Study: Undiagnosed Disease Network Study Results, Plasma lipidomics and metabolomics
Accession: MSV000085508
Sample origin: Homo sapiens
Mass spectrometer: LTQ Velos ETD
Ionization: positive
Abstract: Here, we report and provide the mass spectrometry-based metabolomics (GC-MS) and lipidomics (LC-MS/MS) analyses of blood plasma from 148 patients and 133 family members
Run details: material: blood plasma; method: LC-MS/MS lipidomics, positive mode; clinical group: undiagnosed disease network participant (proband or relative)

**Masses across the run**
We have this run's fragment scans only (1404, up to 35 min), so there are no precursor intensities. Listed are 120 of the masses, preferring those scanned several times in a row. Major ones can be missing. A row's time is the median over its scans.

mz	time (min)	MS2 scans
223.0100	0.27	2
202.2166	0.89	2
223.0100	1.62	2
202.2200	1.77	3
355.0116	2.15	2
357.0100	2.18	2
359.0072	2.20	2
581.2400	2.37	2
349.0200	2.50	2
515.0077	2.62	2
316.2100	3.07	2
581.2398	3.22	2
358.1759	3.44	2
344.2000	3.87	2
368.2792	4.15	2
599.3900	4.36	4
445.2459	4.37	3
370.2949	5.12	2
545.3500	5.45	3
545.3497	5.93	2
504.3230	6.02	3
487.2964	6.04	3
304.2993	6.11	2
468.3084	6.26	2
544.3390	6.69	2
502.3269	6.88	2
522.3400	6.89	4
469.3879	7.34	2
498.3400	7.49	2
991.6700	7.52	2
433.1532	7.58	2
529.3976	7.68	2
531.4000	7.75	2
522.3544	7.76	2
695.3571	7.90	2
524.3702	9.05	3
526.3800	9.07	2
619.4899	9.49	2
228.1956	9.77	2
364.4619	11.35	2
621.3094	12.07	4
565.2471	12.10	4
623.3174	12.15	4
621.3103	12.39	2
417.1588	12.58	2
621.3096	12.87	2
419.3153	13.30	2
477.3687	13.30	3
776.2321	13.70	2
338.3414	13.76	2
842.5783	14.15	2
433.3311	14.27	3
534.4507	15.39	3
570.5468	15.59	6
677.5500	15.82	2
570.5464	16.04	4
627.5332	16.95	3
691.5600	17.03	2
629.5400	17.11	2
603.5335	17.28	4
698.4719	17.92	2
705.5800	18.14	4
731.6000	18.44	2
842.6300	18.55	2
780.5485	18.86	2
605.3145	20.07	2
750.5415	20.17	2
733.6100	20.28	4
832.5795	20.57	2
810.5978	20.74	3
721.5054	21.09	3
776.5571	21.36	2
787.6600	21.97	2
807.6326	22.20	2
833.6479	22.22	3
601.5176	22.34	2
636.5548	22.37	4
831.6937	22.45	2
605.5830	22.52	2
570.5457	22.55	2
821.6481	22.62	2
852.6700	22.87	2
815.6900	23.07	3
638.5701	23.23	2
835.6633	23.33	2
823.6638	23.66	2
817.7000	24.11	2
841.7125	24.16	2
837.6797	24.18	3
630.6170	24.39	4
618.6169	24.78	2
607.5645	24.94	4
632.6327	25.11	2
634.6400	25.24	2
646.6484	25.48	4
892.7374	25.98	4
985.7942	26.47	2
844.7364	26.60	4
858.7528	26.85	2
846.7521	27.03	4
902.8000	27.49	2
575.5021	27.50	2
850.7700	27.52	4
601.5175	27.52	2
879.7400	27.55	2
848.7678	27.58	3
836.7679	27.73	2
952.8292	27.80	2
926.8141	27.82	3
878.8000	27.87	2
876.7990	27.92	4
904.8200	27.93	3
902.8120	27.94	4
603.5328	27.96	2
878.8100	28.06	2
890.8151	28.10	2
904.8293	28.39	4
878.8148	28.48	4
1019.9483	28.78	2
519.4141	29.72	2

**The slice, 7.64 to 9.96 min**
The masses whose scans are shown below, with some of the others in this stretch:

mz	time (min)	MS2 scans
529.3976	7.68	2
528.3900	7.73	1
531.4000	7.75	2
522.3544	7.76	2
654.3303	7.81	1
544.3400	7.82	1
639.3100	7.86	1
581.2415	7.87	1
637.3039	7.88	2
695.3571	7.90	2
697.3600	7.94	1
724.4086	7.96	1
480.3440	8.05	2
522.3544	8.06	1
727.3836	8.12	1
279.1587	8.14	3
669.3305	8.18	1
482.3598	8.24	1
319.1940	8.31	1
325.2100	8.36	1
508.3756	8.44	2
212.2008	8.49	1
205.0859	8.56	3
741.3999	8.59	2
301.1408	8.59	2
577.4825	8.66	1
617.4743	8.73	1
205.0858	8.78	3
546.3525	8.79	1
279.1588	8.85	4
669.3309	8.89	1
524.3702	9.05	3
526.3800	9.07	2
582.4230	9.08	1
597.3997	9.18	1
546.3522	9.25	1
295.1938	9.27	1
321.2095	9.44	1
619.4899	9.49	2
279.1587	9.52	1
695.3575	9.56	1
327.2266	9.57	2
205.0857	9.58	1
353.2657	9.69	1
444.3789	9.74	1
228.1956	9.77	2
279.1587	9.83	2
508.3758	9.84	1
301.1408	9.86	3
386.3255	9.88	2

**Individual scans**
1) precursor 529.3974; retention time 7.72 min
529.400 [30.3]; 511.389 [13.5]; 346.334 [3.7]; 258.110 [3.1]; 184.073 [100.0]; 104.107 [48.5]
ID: Neutral losses: H2O to 511.389. Formula candidates: C25H58N2O7P+ 0.53. Under C25H58N2O7P+: fragments: 511.389 C25H56N2O6P+, 184.073 C5H15NO4P+, 104.107 C5H14NO+. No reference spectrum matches.

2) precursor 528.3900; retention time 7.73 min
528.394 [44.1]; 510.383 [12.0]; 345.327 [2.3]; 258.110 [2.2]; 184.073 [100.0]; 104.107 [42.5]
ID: Neutral losses: H2O to 510.383. Fragments with one fitting formula: 104.107 C5H14NO+. Possible markers: 104.107 (choline). Formula: undetermined. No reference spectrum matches.

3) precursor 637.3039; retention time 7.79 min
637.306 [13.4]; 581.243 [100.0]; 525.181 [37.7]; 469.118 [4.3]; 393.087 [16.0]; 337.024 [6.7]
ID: Tentative composition C33H51O8P2+. Another ion of the same compound would help confirm this.
Peaks:
637.306: precursor
581.243: C29H43O8P2+ loss of C4H8
525.181: C25H35O8P2+ loss of C8H16
469.118: C21H27O8P2+ loss of C12H24
393.087: C15H23O8P2+
337.024: C11H15O8P2+

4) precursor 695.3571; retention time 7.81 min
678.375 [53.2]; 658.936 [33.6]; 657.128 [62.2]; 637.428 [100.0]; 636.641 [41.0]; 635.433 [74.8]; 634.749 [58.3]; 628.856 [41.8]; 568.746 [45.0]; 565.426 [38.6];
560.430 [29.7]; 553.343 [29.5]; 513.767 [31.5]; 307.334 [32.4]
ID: Tentative composition C35H57N2O8P2+. Another ion of the same compound would help confirm this.

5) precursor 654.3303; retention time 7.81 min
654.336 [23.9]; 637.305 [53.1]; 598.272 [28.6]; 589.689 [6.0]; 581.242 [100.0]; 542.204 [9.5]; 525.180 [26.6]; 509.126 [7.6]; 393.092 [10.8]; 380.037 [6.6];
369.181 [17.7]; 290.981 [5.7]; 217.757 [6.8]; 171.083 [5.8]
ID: Tentative composition C33H54NO8P2+.
Peaks:
654.336: precursor
637.305: C33H51O8P2+ loss of NH3
598.272: C29H46NO8P2+ loss of C4H8
581.242: C29H43O8P2+ loss of C4H11N
542.204: C25H38NO8P2+ loss of C8H16
525.180: C25H35O8P2+ loss of C8H19N
369.181: C19H30O5P+
290.981: C9H9O7P2+

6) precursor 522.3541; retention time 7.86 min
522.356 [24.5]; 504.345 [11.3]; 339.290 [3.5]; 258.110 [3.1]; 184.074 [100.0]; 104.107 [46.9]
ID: [M+H]+ of LPC 18:1, C26H52NO7P (rule-based lipid annotation). Double-bond position and branching are not determined.
Peaks:
522.356: precursor
504.345: C26H51NO6P+ loss of H2O
184.074: C5H15NO4P+
104.107: C5H14NO+

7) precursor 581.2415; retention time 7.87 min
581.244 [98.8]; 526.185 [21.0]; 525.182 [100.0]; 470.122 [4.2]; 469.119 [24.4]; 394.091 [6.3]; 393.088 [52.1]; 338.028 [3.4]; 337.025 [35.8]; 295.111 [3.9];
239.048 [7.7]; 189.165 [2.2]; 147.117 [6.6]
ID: Neutral losses: C4H8 to 525.182. Fragments with one fitting formula: 147.117 C11H15+. Formula: undetermined. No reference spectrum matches.

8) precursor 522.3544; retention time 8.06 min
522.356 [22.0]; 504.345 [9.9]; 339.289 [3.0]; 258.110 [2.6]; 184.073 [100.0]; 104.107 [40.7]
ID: LPC 18:1, C26H52NO7P, [M+H]+; lysophosphatidylcholine by its class-specific fragments.
Peaks:
522.356: precursor
504.345: C26H51NO6P+ loss of H2O
184.073: C5H15NO4P+
104.107: C5H14NO+

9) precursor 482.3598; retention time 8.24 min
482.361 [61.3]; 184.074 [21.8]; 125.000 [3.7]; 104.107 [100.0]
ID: Likely the lipid LPC O-16:0 (C24H52NO6P, [M+H]+).
Peaks:
482.361: precursor
184.074: C5H15NO4P+
104.107: C5H14NO+

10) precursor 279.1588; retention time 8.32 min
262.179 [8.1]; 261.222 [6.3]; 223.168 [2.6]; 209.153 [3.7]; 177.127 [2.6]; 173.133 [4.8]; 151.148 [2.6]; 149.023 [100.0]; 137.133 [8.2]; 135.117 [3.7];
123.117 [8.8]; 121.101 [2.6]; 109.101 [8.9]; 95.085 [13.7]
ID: C16H23O4+; most likely C16H22O4 as [M+H]+. No structure assigned. Class: Benzene and substituted derivatives.
Peaks:
173.133: C13H17+ loss of C3H6O4
149.023: C8H5O3+ loss of C8H18O
137.133: C10H17+ loss of C6H6O4
123.117: C9H15+ loss of C7H8O4
109.101: C8H13+ loss of C8H10O4
95.085: C7H11+ loss of C9H12O4

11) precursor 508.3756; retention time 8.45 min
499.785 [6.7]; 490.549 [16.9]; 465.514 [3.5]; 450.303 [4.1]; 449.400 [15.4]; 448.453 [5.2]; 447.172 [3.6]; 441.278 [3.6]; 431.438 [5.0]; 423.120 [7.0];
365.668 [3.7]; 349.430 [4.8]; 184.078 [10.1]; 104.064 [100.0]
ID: Tentative composition C26H55NO6P+. Much of the strong signal is not assigned to this ion.

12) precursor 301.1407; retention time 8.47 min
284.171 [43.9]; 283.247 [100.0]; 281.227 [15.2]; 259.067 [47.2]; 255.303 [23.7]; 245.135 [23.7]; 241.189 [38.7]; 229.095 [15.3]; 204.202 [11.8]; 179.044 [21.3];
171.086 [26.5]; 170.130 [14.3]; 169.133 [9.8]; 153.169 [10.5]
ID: Ion formula C16H22NaO4+; adduct and structure open. Another ion of the same compound would help confirm this. Much of the strong signal is not assigned to this ion.

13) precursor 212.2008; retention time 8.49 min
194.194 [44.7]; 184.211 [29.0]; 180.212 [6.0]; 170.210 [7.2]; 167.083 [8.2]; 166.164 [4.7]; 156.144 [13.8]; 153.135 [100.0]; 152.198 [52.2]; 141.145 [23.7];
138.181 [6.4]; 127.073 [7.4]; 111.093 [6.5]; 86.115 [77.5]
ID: Tentative composition C13H26NO+. A better scan would help confirm this. Much of the strong signal is not assigned to this ion.

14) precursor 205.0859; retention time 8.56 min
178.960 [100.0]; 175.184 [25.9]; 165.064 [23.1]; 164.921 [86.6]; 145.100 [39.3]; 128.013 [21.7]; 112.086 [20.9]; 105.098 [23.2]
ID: Likely inorganic or metal-containing ion. A better scan would help confirm this.

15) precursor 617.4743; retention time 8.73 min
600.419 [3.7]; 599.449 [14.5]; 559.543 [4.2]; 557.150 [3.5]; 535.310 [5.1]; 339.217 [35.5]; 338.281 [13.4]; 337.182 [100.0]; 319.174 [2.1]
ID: Tentative composition C36H66NaO6+. A better scan would help confirm this.

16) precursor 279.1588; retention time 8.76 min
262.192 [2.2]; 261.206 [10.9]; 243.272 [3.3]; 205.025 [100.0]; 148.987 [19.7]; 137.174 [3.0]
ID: Ion formula C16H23O4+; adduct and structure open. A better scan would help confirm this. Much of the strong signal is not assigned to this ion.

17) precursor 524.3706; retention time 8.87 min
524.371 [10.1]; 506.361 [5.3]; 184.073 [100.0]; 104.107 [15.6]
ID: [M+H]+ of LPC 18:0, C26H54NO7P (rule-based lipid annotation).
Peaks:
524.371: precursor
506.361: C26H53NO6P+ loss of H2O
184.073: C5H15NO4P+
104.107: C5H14NO+

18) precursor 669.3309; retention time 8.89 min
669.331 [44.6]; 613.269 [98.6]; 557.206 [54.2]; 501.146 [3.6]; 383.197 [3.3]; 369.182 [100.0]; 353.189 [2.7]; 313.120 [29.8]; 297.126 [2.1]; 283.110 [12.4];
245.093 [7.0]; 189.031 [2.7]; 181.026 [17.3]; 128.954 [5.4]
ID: Neutral losses: C4H8 to 613.269. Formula candidates: C34H55O9P2+ 0.14. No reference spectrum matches.

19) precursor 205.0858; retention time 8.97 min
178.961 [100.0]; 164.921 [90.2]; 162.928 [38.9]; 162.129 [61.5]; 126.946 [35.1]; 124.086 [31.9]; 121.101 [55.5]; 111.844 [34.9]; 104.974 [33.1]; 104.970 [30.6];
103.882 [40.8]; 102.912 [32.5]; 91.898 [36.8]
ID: Likely inorganic or metal-containing ion. A better scan would help confirm this.

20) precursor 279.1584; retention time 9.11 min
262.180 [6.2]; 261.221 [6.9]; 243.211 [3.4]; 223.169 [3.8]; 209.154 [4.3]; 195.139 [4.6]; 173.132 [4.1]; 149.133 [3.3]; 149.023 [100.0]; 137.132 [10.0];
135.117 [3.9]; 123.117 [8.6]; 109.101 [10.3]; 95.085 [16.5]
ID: C16H23O4+; most likely C16H22O4 as [M+H]+. No structure assigned. Class: Benzene and substituted derivatives.
Peaks:
209.154: C13H21O2+ loss of C3H2O2
195.139: C12H19O2+ loss of C4H4O2
173.132: C13H17+ loss of C3H6O4
149.023: C8H5O3+ loss of C8H18O
137.132: C10H17+ loss of C6H6O4
123.117: C9H15+ loss of C7H8O4
109.101: C8H13+ loss of C8H10O4
95.085: C7H11+ loss of C9H12O4

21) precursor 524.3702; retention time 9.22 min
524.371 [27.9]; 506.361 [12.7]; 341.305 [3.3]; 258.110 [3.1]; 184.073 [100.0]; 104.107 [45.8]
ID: LPC 18:0, C26H54NO7P, [M+H]+; lysophosphatidylcholine by its class-specific fragments. The spectrum gives chain length, not branching or attachment site.
Peaks:
524.371: precursor
506.361: C26H53NO6P+ loss of H2O
184.073: C5H15NO4P+
104.107: C5H14NO+

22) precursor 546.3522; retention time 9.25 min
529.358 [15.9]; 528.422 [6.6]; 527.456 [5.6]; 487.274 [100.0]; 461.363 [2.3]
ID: Ion formula C26H54NNaO7P+; adduct and structure open. A better scan would help confirm this. Much of the strong signal is not assigned to this ion.

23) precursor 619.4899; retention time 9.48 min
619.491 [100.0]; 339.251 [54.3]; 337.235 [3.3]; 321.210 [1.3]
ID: Tentative composition C36H68NaO6+. A better scan would help confirm this.
Peaks:
619.491: precursor
339.251: C18H36NaO4+
337.235: C18H34NaO4+

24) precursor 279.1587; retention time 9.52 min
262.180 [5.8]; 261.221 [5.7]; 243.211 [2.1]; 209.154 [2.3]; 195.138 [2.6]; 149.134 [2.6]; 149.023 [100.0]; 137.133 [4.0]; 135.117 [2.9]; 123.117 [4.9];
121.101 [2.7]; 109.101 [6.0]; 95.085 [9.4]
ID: [M+H]+ of C16H22O4; a weak lead is Dibutyl phthalate, CCCCOC(=O)c1ccccc1C(=O)OCCCC or something close to it. Class: Benzene and substituted derivatives.
Peaks:
149.023: C8H5O3+ loss of C8H18O
123.117: C9H15+ loss of C7H8O4
109.101: C8H13+ loss of C8H10O4
95.085: C7H11+ loss of C9H12O4

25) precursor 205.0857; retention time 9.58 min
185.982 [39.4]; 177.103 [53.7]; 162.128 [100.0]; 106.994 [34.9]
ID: Tentative composition C12H13O3+. A better scan would help confirm this.

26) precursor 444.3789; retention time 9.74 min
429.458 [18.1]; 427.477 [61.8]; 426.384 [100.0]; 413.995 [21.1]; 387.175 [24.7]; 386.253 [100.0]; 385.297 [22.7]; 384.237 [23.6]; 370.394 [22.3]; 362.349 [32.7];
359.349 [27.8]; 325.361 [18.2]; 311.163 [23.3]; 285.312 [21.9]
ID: Tentative composition C24H50N3O4+. A better scan would help confirm this. Much of the strong signal is not assigned to this ion.

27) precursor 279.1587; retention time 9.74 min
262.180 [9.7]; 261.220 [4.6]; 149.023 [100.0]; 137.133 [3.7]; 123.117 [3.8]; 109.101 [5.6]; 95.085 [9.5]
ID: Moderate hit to Dibutyl phthalate, CCCCOC(=O)c1ccccc1C(=O)OCCCC; C16H22O4 as [M+H]+. The formula is firmer than the structure. Belongs to Benzenoids > Benzene and substituted derivatives.
Peaks:
149.023: C8H5O3+ loss of C8H18O
137.133: C10H17+ loss of C6H6O4
123.117: C9H15+ loss of C7H8O4
109.101: C8H13+ loss of C8H10O4
95.085: C7H11+ loss of C9H12O4

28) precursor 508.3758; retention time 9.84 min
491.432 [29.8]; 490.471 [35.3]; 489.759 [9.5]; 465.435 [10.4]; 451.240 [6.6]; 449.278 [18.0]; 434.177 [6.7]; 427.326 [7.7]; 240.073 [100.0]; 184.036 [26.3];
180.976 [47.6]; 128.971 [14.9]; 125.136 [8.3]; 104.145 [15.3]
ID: Tentative composition C26H55NO6P+. A better scan would help confirm this.

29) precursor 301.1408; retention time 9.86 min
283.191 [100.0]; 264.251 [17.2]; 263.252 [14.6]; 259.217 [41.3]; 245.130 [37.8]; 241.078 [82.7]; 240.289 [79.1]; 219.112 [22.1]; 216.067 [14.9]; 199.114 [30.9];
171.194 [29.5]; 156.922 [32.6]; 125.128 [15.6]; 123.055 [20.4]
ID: Tentative composition C16H22NaO4+. A better scan would help confirm this. Much of the strong signal is not assigned to this ion.

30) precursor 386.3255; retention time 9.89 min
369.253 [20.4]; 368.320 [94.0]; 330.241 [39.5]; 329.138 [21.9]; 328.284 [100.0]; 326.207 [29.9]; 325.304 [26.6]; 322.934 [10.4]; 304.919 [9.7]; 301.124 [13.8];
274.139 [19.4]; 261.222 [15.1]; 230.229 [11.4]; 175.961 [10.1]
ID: Ion formula C22H44NO4+; adduct and structure open.

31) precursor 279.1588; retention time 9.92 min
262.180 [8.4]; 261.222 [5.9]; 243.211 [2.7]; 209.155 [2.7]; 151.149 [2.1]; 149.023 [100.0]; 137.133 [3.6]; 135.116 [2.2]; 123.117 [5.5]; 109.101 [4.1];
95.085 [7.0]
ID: [M+H]+ of C16H22O4; a weak lead is Dibutyl phthalate, CCCCOC(=O)c1ccccc1C(=O)OCCCC or something close to it. Class: Benzene and substituted derivatives.
Peaks:
149.023: C8H5O3+ loss of C8H18O
123.117: C9H15+ loss of C7H8O4
109.101: C8H13+ loss of C8H10O4
95.085: C7H11+ loss of C9H12O4

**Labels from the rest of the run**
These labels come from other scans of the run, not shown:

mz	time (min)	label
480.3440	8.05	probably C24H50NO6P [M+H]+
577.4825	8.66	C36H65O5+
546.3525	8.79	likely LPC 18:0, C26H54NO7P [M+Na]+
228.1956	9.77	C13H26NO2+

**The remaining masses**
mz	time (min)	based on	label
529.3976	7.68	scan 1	unassigned
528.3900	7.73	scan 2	unassigned
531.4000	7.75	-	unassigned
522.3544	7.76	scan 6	LPC 18:1, C26H52NO7P [M+H]+
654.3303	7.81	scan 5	tentatively C33H54NO8P2+
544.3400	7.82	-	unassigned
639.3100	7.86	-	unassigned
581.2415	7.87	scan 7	unassigned
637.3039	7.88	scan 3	tentatively C33H51O8P2+
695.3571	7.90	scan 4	tentatively C35H57N2O8P2+
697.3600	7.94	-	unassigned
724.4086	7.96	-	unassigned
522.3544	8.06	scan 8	LPC 18:1, C26H52NO7P [M+H]+
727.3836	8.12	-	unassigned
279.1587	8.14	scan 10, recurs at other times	probably C16H22O4 [M+H]+ (perhaps background, or a peak's tail)
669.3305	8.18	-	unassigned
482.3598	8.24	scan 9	likely LPC O-16:0, C24H52NO6P [M+H]+
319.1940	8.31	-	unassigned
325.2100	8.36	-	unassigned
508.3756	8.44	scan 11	tentatively C26H55NO6P+ (the spectrum may be mixed)
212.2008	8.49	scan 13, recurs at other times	tentatively C13H26NO+ (the spectrum may be mixed) (perhaps background, or a peak's tail)
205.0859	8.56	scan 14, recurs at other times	probably an inorganic or metal-containing ion (perhaps background, or a peak's tail)
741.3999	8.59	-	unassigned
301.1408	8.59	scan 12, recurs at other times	probably C16H22NaO4+ (the spectrum may be mixed) (perhaps background, or a peak's tail)
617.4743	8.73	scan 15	tentatively C36H66NaO6+
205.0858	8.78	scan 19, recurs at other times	probably an inorganic or metal-containing ion (perhaps background, or a peak's tail)
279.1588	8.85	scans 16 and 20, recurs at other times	probably C16H22O4 [M+H]+ (perhaps background, or a peak's tail)
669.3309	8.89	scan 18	unassigned
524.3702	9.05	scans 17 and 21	LPC 18:0, C26H54NO7P [M+H]+
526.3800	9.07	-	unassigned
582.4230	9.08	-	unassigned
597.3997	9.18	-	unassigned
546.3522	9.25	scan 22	probably C26H54NNaO7P+ (the spectrum may be mixed)
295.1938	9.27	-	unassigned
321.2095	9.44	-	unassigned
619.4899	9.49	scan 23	tentatively C36H68NaO6+
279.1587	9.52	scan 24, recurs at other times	tentatively Dibutyl phthalate or an isomer, C16H22O4 [M+H]+, usually a lab contaminant (perhaps background, or a peak's tail)
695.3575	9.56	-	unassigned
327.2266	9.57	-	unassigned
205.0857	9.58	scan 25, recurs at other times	tentatively C12H13O3+ (perhaps background, or a peak's tail)
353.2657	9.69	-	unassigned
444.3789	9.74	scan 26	tentatively C24H50N3O4+ (the spectrum may be mixed)
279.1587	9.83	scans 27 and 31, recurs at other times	tentatively Dibutyl phthalate or an isomer, C16H22O4 [M+H]+, usually a lab contaminant (perhaps background, or a peak's tail)
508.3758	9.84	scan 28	tentatively C26H55NO6P+
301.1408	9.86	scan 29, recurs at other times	tentatively C16H22NaO4+ (the spectrum may be mixed) (perhaps background, or a peak's tail)
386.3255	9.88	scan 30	probably C22H44NO4+